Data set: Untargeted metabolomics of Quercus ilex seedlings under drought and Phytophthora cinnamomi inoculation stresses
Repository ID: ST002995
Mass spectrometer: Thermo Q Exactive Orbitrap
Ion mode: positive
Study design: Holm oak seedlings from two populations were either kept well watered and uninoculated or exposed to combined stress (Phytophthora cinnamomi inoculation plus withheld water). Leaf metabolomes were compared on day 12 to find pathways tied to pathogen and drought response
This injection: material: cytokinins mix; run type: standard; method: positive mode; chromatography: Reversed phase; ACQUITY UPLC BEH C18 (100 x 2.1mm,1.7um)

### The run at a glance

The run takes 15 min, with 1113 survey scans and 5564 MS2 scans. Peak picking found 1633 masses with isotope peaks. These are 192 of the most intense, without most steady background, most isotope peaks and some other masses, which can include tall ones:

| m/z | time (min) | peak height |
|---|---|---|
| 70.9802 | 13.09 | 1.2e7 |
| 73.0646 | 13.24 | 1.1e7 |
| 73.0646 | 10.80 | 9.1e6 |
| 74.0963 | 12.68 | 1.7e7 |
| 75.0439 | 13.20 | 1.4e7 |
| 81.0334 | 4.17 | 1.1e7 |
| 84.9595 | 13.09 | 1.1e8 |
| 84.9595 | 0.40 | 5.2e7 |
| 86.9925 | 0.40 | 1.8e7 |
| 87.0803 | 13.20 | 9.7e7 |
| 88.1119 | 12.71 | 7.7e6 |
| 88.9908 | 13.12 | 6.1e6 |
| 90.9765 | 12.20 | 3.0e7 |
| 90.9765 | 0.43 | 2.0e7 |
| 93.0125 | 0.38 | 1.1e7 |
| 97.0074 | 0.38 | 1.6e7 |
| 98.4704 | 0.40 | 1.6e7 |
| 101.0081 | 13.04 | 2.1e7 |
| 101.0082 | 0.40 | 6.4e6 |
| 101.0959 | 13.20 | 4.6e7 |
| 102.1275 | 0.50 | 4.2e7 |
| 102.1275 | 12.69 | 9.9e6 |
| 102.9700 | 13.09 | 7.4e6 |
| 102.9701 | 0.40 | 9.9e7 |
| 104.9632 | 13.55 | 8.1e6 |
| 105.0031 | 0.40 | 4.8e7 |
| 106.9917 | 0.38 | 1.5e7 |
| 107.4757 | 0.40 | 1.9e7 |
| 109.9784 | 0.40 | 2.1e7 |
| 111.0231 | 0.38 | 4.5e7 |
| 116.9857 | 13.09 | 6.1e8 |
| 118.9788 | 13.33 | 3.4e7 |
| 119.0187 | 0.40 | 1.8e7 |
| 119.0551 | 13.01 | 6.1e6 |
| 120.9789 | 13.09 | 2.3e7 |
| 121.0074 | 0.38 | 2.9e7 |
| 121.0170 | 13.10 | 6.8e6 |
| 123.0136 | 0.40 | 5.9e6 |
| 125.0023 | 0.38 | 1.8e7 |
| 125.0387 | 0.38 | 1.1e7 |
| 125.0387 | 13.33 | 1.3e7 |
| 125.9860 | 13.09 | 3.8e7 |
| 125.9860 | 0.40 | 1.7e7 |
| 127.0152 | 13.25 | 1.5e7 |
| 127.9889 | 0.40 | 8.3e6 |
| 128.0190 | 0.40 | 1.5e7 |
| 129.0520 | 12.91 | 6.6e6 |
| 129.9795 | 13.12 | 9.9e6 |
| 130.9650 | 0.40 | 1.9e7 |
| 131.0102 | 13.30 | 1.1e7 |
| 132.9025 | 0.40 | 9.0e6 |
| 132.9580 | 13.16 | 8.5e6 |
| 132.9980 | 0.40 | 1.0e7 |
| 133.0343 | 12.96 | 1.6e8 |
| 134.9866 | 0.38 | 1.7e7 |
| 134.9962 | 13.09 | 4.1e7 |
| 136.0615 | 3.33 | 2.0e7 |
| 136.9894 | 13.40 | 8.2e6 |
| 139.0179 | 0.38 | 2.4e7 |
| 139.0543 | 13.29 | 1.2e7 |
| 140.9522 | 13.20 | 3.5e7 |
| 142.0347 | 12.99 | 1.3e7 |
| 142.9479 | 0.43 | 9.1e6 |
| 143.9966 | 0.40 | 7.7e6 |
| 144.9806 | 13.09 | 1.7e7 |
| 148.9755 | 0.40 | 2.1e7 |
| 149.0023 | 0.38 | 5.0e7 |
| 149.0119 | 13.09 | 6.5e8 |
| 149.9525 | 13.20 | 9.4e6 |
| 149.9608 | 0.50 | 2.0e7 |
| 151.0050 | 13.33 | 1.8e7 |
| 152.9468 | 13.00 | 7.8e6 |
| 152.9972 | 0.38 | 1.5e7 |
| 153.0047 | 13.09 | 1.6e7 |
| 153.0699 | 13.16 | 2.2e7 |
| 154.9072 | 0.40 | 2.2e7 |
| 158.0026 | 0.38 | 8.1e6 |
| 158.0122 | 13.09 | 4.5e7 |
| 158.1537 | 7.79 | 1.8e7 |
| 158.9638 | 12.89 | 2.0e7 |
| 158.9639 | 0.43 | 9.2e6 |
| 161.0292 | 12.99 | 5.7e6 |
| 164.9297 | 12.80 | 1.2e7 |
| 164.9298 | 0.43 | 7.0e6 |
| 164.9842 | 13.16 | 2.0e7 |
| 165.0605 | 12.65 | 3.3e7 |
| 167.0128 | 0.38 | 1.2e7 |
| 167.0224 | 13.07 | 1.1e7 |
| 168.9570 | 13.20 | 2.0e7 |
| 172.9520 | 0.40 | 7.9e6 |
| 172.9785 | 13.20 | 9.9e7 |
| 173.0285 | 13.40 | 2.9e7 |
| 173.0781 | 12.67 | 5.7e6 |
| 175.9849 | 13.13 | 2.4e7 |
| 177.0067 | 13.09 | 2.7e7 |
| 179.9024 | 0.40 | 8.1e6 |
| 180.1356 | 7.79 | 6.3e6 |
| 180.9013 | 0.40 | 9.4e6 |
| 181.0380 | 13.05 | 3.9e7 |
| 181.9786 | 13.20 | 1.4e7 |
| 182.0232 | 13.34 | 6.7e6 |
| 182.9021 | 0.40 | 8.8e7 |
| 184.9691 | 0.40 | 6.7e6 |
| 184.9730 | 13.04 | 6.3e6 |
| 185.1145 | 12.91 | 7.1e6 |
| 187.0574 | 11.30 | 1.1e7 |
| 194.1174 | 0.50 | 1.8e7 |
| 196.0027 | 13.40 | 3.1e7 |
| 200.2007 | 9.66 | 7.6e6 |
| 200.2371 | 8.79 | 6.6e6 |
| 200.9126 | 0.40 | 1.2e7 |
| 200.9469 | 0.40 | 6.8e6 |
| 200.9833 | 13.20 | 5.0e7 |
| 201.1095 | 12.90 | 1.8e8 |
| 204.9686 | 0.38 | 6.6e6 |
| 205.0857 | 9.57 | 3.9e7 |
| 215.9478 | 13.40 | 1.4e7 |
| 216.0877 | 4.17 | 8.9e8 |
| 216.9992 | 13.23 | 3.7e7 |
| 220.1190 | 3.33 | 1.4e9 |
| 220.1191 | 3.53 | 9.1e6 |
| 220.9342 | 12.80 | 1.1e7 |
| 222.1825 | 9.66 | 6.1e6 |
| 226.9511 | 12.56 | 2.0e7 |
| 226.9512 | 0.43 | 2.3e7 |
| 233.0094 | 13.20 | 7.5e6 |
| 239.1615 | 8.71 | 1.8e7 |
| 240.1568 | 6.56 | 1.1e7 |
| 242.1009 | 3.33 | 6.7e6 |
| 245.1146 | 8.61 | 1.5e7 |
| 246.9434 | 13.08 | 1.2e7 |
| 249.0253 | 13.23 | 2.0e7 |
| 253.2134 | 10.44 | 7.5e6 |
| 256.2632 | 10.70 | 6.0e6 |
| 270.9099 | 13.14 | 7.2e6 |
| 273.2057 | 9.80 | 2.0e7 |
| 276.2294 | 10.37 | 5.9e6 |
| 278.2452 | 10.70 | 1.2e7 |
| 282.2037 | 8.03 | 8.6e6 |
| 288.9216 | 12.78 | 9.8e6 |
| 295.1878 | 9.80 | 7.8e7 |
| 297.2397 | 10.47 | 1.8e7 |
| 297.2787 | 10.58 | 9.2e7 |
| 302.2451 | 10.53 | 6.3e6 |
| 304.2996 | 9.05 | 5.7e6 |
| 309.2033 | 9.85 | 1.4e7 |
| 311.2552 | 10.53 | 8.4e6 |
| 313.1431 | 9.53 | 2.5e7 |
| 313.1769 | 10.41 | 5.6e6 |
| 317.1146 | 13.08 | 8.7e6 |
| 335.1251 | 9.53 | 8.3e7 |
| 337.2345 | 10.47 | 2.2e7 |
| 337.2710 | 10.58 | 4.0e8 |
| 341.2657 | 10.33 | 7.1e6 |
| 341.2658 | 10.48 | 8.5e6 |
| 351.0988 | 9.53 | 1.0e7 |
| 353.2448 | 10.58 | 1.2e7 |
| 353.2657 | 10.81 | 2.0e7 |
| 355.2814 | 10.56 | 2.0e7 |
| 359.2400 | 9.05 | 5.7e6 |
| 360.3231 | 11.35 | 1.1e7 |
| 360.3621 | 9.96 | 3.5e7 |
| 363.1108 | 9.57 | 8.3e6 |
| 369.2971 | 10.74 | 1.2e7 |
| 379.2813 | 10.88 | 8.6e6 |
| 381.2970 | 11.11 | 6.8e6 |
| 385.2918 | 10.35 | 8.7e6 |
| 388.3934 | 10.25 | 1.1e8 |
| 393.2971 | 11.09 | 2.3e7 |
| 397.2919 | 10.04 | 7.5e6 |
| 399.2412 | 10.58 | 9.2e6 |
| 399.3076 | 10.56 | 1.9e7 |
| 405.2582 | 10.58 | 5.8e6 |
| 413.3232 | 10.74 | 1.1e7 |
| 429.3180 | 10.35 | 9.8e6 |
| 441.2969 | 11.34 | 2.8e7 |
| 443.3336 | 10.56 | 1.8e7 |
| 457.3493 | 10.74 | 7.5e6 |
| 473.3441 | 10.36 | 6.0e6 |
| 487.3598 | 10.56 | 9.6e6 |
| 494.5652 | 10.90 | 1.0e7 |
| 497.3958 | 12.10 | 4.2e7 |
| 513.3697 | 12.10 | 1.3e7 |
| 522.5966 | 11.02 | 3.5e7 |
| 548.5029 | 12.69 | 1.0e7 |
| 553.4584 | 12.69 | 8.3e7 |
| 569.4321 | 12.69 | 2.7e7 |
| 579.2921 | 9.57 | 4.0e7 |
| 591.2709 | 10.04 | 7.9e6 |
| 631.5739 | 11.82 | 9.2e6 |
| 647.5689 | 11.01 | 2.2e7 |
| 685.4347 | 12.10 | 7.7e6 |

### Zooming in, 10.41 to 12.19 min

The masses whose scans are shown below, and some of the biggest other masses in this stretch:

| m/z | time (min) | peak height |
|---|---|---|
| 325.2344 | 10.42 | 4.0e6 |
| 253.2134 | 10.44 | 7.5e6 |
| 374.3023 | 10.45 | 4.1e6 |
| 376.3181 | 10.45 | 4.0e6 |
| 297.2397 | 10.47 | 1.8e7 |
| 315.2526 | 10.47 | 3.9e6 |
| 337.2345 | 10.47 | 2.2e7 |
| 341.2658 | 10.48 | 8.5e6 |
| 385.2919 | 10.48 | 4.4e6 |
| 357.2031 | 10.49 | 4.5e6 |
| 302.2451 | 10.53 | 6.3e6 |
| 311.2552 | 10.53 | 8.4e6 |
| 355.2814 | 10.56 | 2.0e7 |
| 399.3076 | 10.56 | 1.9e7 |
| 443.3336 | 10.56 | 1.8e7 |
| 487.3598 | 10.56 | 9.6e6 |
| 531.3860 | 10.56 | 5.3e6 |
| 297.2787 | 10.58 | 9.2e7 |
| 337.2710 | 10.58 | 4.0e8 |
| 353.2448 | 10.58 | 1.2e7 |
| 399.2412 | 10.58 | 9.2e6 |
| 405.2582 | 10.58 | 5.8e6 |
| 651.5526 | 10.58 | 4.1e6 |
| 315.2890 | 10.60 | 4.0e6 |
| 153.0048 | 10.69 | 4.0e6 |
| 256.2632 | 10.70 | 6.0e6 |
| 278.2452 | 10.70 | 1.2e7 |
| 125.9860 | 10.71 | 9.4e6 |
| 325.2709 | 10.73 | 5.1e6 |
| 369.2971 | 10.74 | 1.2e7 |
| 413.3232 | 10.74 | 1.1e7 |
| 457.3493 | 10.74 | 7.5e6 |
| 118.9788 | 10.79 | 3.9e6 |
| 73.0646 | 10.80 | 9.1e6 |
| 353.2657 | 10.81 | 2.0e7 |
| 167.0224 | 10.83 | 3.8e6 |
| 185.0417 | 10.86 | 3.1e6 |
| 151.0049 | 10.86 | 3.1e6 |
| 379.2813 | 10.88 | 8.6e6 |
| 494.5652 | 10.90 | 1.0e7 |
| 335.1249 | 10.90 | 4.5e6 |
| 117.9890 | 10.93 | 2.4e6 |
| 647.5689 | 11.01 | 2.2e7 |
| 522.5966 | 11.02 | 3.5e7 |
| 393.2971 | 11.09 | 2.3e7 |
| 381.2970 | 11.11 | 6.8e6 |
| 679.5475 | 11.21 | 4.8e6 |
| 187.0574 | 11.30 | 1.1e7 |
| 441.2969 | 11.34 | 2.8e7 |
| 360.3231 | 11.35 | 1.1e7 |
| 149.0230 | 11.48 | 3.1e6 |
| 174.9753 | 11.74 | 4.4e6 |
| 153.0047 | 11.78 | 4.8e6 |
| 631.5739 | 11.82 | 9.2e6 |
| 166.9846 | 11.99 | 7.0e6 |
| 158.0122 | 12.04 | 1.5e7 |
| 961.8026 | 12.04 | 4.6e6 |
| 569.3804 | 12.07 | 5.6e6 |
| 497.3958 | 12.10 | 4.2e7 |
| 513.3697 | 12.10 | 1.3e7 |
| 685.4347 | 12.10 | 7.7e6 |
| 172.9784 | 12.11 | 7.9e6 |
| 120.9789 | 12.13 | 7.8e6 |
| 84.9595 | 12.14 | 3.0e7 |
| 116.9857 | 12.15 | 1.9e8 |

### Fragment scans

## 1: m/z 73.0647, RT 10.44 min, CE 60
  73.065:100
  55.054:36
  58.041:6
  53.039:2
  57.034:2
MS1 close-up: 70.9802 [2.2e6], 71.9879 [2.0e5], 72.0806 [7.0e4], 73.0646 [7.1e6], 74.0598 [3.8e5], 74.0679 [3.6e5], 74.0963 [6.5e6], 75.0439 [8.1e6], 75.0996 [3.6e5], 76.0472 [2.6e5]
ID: Ion C4H9O+, likely [M+H]+ of C4H8O; structure open. Estimated probability 0.95. Likely class: Organooxygen compounds.
Peak formulas, by exact mass: 73.065 = C4H9O+ (precursor); 57.034 = C3H5O+; 55.054 = C4H7+
Possible structures for C4H8O [M+H]+ (probability): 29% Butanone, CCC(C)=O; 11% 2-methylpropanal, CC(C)C=O; 60% not listed

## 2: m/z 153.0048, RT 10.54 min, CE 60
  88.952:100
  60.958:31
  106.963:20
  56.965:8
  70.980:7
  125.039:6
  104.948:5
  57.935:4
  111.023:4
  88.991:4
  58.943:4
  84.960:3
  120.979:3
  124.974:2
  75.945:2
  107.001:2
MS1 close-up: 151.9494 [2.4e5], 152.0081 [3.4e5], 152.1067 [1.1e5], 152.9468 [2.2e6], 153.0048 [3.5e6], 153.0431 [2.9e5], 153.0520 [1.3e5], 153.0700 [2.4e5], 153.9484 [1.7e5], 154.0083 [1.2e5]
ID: Reads as inorganic or metal-containing ion. Estimated probability 0.80.

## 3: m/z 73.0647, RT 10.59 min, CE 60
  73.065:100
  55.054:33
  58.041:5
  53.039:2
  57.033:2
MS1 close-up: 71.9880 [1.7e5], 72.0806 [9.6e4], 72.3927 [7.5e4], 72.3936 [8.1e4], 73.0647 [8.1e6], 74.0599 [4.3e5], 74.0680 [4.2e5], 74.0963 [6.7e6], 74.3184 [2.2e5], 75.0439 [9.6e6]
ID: Ion C4H9O+, likely [M+H]+ of C4H8O; structure open. Estimated probability 0.95. Likely class: Organooxygen compounds.
Peak formulas, by exact mass: 73.065 = C4H9O+ (precursor); 57.033 = C3H5O+; 55.054 = C4H7+
Possible structures for C4H8O [M+H]+ (probability): 29% Butanone, CCC(C)=O; 11% 2-methylpropanal, CC(C)C=O; 60% not listed

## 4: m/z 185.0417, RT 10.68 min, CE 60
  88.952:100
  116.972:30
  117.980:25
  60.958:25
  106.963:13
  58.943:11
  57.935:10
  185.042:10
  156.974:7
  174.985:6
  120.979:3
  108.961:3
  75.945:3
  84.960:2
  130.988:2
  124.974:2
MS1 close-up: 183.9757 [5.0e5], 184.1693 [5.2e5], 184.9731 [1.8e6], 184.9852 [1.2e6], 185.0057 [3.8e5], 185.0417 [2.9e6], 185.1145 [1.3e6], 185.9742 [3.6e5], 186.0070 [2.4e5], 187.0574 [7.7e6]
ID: Reads as inorganic or metal-containing ion. Estimated probability 0.80. The spectrum may be mixed.

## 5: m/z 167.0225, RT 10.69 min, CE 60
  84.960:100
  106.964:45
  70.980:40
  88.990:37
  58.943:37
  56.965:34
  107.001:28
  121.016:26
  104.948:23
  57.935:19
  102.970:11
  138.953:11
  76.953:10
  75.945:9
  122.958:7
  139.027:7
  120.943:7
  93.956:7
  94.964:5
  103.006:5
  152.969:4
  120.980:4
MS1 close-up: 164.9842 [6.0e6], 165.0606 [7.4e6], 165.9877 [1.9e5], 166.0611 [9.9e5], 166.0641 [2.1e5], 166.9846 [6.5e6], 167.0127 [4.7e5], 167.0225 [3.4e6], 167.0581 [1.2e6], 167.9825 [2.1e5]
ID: Reads as inorganic or metal-containing ion. Estimated probability 0.80. The spectrum may be mixed.

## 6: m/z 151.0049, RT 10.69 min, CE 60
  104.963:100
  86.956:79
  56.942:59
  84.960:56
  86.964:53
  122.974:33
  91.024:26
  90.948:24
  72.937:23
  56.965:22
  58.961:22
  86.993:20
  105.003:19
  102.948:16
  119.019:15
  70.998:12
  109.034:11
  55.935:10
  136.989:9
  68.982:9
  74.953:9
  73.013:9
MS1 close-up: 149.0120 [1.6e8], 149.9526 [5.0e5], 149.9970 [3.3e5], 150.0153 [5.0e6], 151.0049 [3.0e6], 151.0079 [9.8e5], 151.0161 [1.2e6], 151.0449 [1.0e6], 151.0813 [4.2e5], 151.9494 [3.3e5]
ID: Reads as inorganic or metal-containing ion. Estimated probability 0.80. The spectrum may be mixed.

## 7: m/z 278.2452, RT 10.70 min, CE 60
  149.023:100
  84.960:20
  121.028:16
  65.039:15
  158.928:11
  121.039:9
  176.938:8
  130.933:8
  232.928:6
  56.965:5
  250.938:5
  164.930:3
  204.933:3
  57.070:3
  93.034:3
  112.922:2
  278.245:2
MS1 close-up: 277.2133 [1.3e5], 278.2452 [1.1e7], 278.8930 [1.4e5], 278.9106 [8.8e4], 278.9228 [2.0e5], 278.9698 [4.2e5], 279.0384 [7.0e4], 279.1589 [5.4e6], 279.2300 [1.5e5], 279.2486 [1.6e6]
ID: Composition C16H33NNaO+; not identified further. Another ion of the same compound would help confirm this.

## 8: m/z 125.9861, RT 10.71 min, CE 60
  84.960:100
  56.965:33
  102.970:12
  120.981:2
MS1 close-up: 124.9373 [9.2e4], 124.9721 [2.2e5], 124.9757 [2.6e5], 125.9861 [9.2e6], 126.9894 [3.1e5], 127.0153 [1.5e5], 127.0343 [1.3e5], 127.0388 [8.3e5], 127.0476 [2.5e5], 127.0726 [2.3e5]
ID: Reads as calcium adduct ion (CaC3H4NO2+). Estimated probability 0.65.

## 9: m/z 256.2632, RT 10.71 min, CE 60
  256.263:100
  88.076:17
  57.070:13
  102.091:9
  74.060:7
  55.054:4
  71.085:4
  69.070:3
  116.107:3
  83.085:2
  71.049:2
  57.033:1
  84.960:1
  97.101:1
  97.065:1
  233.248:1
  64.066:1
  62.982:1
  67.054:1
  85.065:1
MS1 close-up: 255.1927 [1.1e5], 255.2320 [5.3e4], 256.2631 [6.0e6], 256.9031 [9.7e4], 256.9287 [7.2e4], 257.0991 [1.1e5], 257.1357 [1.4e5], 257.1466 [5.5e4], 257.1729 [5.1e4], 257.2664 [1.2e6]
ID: [M+H]+, C16H33NO, CCCCCCCCCCCCCCCC(N)=O, Palmitamide [level 2] In shorthand, FA 16:0 amide. The spectrum does not place double bonds or branches. Class: Lipids and lipid-like molecules / Fatty Acyls.
Peak formulas, by exact mass: 256.263 = C16H34NO+ (precursor); 116.107 = C6H14NO+; 102.091 = C5H12NO+; 97.101 = C7H13+; 97.065 = C6H9O+; 88.076 = C4H10NO+; 83.085 = C6H11+; 74.060 = C3H8NO+; 71.085 = C5H11+; 71.049 = C4H7O+; 69.070 = C5H9+; 67.054 = C5H7+; 57.070 = C4H9+; 55.054 = C4H7+

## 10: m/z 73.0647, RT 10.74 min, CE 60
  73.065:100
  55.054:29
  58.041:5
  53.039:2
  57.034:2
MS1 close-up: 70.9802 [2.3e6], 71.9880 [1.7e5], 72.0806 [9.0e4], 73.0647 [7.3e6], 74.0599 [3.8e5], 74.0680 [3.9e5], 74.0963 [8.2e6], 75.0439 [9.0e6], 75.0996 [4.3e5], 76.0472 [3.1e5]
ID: Ion C4H9O+, likely [M+H]+ of C4H8O; structure open. Estimated probability 0.95. Likely class: Organooxygen compounds.
Peak formulas, by exact mass: 73.065 = C4H9O+ (precursor); 57.034 = C3H5O+; 55.054 = C4H7+
Possible structures for C4H8O [M+H]+ (probability): 29% Butanone, CCC(C)=O; 11% 2-methylpropanal, CC(C)C=O; 60% not listed

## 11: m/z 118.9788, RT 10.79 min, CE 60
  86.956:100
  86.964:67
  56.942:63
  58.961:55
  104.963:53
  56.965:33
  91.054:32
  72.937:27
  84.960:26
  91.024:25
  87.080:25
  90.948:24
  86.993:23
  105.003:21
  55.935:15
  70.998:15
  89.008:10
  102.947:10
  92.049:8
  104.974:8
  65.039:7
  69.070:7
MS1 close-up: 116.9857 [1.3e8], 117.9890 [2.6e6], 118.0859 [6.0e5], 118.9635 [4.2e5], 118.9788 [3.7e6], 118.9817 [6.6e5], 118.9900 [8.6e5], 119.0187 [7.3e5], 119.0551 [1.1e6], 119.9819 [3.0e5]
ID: Reads as inorganic or metal-containing ion. Estimated probability 0.80. The spectrum may be mixed.

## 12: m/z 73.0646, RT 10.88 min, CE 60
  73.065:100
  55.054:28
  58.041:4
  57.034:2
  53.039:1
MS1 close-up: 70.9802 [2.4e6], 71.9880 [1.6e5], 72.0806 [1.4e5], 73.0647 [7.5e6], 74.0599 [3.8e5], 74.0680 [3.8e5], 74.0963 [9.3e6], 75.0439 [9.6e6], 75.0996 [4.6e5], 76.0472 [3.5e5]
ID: Ion C4H9O+, likely [M+H]+ of C4H8O; structure open. Estimated probability 0.95. Likely class: Organooxygen compounds.
Peak formulas, by exact mass: 73.065 = C4H9O+ (precursor); 57.034 = C3H5O+; 55.054 = C4H7+
Possible structures for C4H8O [M+H]+ (probability): 29% Butanone, CCC(C)=O; 11% 2-methylpropanal, CC(C)C=O; 60% not listed

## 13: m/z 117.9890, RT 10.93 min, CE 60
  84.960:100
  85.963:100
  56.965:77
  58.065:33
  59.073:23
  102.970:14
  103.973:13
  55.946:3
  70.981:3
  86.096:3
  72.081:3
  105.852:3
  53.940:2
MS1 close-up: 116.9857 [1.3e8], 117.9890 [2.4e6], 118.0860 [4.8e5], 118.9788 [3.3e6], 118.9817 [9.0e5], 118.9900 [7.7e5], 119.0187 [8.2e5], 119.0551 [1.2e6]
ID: Reads as inorganic or metal-containing ion. Estimated probability 0.80.

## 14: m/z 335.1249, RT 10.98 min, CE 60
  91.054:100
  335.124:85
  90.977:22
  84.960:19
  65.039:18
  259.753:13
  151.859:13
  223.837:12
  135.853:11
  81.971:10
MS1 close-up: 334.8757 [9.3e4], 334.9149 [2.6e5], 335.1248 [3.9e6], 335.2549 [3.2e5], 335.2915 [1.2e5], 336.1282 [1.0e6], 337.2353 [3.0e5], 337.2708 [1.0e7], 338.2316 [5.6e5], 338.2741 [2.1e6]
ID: Likely Benzyl butyl phthalate, CCCCOC(=O)c1ccccc1C(=O)OCc1ccccc1 or a close isomer (C19H20O4, [M+Na]+). Estimated probability 0.84. Likely class: Benzene and substituted derivatives.
Peak formulas, by exact mass: 335.124 = C19H20NaO4+ (precursor); 91.054 = C7H7+; 65.039 = C5H5+

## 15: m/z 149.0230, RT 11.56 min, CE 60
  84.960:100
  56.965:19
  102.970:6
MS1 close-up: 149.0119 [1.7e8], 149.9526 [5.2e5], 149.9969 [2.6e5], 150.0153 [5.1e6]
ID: Composition C8H5O3+; not identified further. Possibly formed in the source. Some main peaks are unassigned, so the spectrum may be mixed. The spectrum may be mixed.

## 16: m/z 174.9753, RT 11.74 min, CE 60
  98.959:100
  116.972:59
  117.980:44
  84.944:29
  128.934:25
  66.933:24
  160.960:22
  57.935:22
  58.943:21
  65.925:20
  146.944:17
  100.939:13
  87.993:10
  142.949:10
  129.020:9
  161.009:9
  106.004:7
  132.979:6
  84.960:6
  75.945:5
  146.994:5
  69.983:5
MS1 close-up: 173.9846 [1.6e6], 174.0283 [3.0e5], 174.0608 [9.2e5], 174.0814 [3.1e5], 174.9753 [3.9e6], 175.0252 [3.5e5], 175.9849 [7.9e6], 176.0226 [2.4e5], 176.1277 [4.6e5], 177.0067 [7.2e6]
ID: Reads as inorganic or metal-containing ion. Estimated probability 0.80.

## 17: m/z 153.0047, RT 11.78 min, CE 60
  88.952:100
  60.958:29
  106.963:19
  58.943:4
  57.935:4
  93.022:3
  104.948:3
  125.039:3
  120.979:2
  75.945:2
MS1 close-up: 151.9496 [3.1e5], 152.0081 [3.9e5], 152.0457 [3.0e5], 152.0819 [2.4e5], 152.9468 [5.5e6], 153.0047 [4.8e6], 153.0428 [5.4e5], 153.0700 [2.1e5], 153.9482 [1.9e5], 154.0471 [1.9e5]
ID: Reads as inorganic or metal-containing ion. Estimated probability 0.80. The spectrum may be mixed.

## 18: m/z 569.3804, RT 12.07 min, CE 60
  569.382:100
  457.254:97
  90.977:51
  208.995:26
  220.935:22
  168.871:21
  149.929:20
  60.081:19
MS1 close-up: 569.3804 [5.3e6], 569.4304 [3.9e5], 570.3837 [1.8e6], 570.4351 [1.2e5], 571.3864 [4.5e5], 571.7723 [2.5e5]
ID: Composition C33H54NaO6+; not identified further. This scan alone may not settle the call.

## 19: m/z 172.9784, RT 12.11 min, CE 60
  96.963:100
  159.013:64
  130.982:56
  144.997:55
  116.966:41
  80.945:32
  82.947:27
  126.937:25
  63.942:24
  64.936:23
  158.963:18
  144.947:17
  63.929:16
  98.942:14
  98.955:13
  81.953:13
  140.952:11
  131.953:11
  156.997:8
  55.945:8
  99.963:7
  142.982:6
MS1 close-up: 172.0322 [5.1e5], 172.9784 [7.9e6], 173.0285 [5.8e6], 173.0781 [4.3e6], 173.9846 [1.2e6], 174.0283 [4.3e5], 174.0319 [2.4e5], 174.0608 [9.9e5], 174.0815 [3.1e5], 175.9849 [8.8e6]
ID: Reads as inorganic or metal-containing ion. Estimated probability 0.80. The spectrum may be mixed.

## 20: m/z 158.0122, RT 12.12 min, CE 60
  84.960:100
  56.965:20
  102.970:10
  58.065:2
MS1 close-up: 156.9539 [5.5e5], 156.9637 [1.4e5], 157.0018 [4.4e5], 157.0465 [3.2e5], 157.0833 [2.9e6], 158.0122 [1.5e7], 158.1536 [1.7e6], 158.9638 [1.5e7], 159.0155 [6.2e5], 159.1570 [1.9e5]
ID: Reads as calcium adduct ion (CaC4H8NO3+). Estimated probability 0.67.

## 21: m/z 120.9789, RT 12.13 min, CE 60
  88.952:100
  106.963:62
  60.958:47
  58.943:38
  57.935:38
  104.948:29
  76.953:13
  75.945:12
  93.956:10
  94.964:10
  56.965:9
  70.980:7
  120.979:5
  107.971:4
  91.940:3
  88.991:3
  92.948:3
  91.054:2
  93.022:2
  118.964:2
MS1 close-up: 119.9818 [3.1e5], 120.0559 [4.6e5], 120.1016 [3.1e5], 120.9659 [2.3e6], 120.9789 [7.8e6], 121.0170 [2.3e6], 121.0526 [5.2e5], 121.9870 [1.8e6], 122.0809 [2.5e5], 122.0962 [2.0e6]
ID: Reads as inorganic or metal-containing ion. Estimated probability 0.80.

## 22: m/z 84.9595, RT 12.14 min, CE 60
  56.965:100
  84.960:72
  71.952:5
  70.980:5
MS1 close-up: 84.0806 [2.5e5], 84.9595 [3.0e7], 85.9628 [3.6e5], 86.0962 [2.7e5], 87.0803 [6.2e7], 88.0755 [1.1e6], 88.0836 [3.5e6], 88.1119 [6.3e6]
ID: Reads as inorganic or metal-containing ion. Estimated probability 0.80.

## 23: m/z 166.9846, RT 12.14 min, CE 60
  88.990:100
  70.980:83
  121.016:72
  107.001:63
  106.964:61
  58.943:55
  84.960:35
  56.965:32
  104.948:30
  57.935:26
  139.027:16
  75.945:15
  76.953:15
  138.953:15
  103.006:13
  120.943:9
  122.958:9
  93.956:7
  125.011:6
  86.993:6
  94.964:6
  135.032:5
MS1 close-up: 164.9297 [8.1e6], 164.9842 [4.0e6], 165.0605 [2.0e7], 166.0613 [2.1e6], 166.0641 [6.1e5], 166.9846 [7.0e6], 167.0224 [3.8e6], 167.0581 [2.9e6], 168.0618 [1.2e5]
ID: Reads as inorganic or metal-containing ion. Estimated probability 0.80. The spectrum may be mixed.

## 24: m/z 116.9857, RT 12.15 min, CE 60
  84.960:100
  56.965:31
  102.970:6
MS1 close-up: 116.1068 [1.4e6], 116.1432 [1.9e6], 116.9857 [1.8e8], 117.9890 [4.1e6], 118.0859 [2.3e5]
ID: Reads as inorganic or metal-containing ion. Estimated probability 0.80.

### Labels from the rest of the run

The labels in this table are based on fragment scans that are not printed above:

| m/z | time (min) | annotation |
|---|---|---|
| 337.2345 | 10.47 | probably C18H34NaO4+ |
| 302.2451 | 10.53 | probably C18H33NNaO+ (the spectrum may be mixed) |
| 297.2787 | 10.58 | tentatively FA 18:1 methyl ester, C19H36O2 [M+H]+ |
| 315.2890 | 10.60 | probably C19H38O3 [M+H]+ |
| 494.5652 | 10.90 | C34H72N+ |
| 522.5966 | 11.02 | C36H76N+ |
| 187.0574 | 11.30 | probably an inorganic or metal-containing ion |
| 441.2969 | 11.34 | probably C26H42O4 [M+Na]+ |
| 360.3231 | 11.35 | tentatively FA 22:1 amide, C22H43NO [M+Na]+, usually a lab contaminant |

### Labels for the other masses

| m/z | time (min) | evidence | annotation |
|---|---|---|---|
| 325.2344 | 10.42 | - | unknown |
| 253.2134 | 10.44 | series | likely an ethoxylated polymer, in a series with steps of C2H4O |
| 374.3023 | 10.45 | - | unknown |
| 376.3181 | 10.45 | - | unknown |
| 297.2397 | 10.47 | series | likely an ethoxylated polymer, in a series with steps of C2H4O |
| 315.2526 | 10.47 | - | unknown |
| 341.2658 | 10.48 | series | likely an ethoxylated polymer, in a series with steps of C2H4O |
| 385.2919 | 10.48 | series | likely an ethoxylated polymer, in a series with steps of C2H4O |
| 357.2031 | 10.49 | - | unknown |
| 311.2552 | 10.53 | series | likely an ethoxylated polymer, in a series with steps of C2H4O |
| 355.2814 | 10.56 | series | likely an ethoxylated polymer, in a series with steps of C2H4O |
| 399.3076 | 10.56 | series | likely an ethoxylated polymer, in a series with steps of C2H4O |
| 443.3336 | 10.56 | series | likely an ethoxylated polymer, in a series with steps of C2H4O |
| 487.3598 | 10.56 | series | likely an ethoxylated polymer, in a series with steps of C2H4O |
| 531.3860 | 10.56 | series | likely an ethoxylated polymer, in a series with steps of C2H4O |
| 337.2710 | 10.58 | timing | probably [M+Na]+ of the molecule that gives 315.2890 (C19H38O3) |
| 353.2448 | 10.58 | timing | probably [M+K]+ of the molecule that gives 315.2890 (C19H38O3) |
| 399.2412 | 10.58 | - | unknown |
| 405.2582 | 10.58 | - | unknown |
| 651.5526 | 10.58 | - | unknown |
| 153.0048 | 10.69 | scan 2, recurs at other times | probably an inorganic or metal-containing ion (perhaps background, or a peak's tail) |
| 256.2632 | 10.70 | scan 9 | putatively Palmitamide or an isomer, C16H33NO [M+H]+, usually a lab contaminant |
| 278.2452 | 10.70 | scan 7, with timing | probably [M+Na]+ of the molecule that gives 256.2632 (putatively Palmitamide or an isomer), usually a lab contaminant |
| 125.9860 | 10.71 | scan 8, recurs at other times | probably a calcium adduct ion (perhaps background, or a peak's tail) |
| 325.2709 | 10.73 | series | likely an ethoxylated polymer, in a series with steps of C2H4O |
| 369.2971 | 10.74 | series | likely an ethoxylated polymer, in a series with steps of C2H4O |
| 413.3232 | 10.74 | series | likely an ethoxylated polymer, in a series with steps of C2H4O |
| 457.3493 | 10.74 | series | likely an ethoxylated polymer, in a series with steps of C2H4O |
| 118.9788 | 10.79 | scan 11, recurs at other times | probably an inorganic or metal-containing ion (perhaps background, or a peak's tail) |
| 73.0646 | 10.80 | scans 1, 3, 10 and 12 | probably C4H8O [M+H]+ |
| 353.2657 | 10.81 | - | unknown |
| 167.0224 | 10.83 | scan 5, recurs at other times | probably an inorganic or metal-containing ion (perhaps background, or a peak's tail) |
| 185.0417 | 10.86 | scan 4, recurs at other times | probably an inorganic or metal-containing ion (perhaps background, or a peak's tail) |
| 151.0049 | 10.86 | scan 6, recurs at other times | probably an inorganic or metal-containing ion (perhaps background, or a peak's tail) |
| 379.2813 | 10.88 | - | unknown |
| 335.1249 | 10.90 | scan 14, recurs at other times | likely Benzyl butyl phthalate or an isomer, C19H20O4 [M+Na]+, usually a lab contaminant (perhaps background, or a peak's tail) |
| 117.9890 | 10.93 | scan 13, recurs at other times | probably an inorganic or metal-containing ion (perhaps background, or a peak's tail) |
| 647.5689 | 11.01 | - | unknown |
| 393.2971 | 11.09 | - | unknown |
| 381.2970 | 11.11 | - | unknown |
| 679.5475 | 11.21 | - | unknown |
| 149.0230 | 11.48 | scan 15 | probably C8H5O3+ (the spectrum may be mixed) |
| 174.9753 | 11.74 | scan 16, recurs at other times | probably an inorganic or metal-containing ion (perhaps background, or a peak's tail) |
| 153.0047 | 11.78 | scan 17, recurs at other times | probably an inorganic or metal-containing ion (perhaps background, or a peak's tail) |
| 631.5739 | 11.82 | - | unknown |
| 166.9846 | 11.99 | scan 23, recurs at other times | probably an inorganic or metal-containing ion (perhaps background, or a peak's tail) |
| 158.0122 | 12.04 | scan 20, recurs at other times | probably a calcium adduct ion (perhaps background, or a peak's tail) |
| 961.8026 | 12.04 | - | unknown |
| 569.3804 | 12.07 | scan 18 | probably C33H54NaO6+ |
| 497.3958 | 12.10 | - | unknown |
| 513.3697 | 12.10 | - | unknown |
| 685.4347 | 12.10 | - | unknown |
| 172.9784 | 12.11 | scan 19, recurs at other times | probably an inorganic or metal-containing ion (perhaps background, or a peak's tail) |
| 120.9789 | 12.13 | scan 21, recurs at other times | probably an inorganic or metal-containing ion (perhaps background, or a peak's tail) |
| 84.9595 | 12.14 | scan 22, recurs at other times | probably an inorganic or metal-containing ion (perhaps background, or a peak's tail) |
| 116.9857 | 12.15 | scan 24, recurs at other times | probably an inorganic or metal-containing ion (perhaps background, or a peak's tail) |

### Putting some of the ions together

- At 10.60 min, 3 masses probably come from one molecule, C19H38O3: 315.2890 [M+H]+, 337.2710 [M+Na]+ and 353.2448 [M+K]+.
- At 10.70 min, 2 masses probably come from one molecule, putatively Palmitamide or an isomer (C16H33NO), usually a lab contaminant: 256.2632 [M+H]+ and 278.2452 [M+Na]+.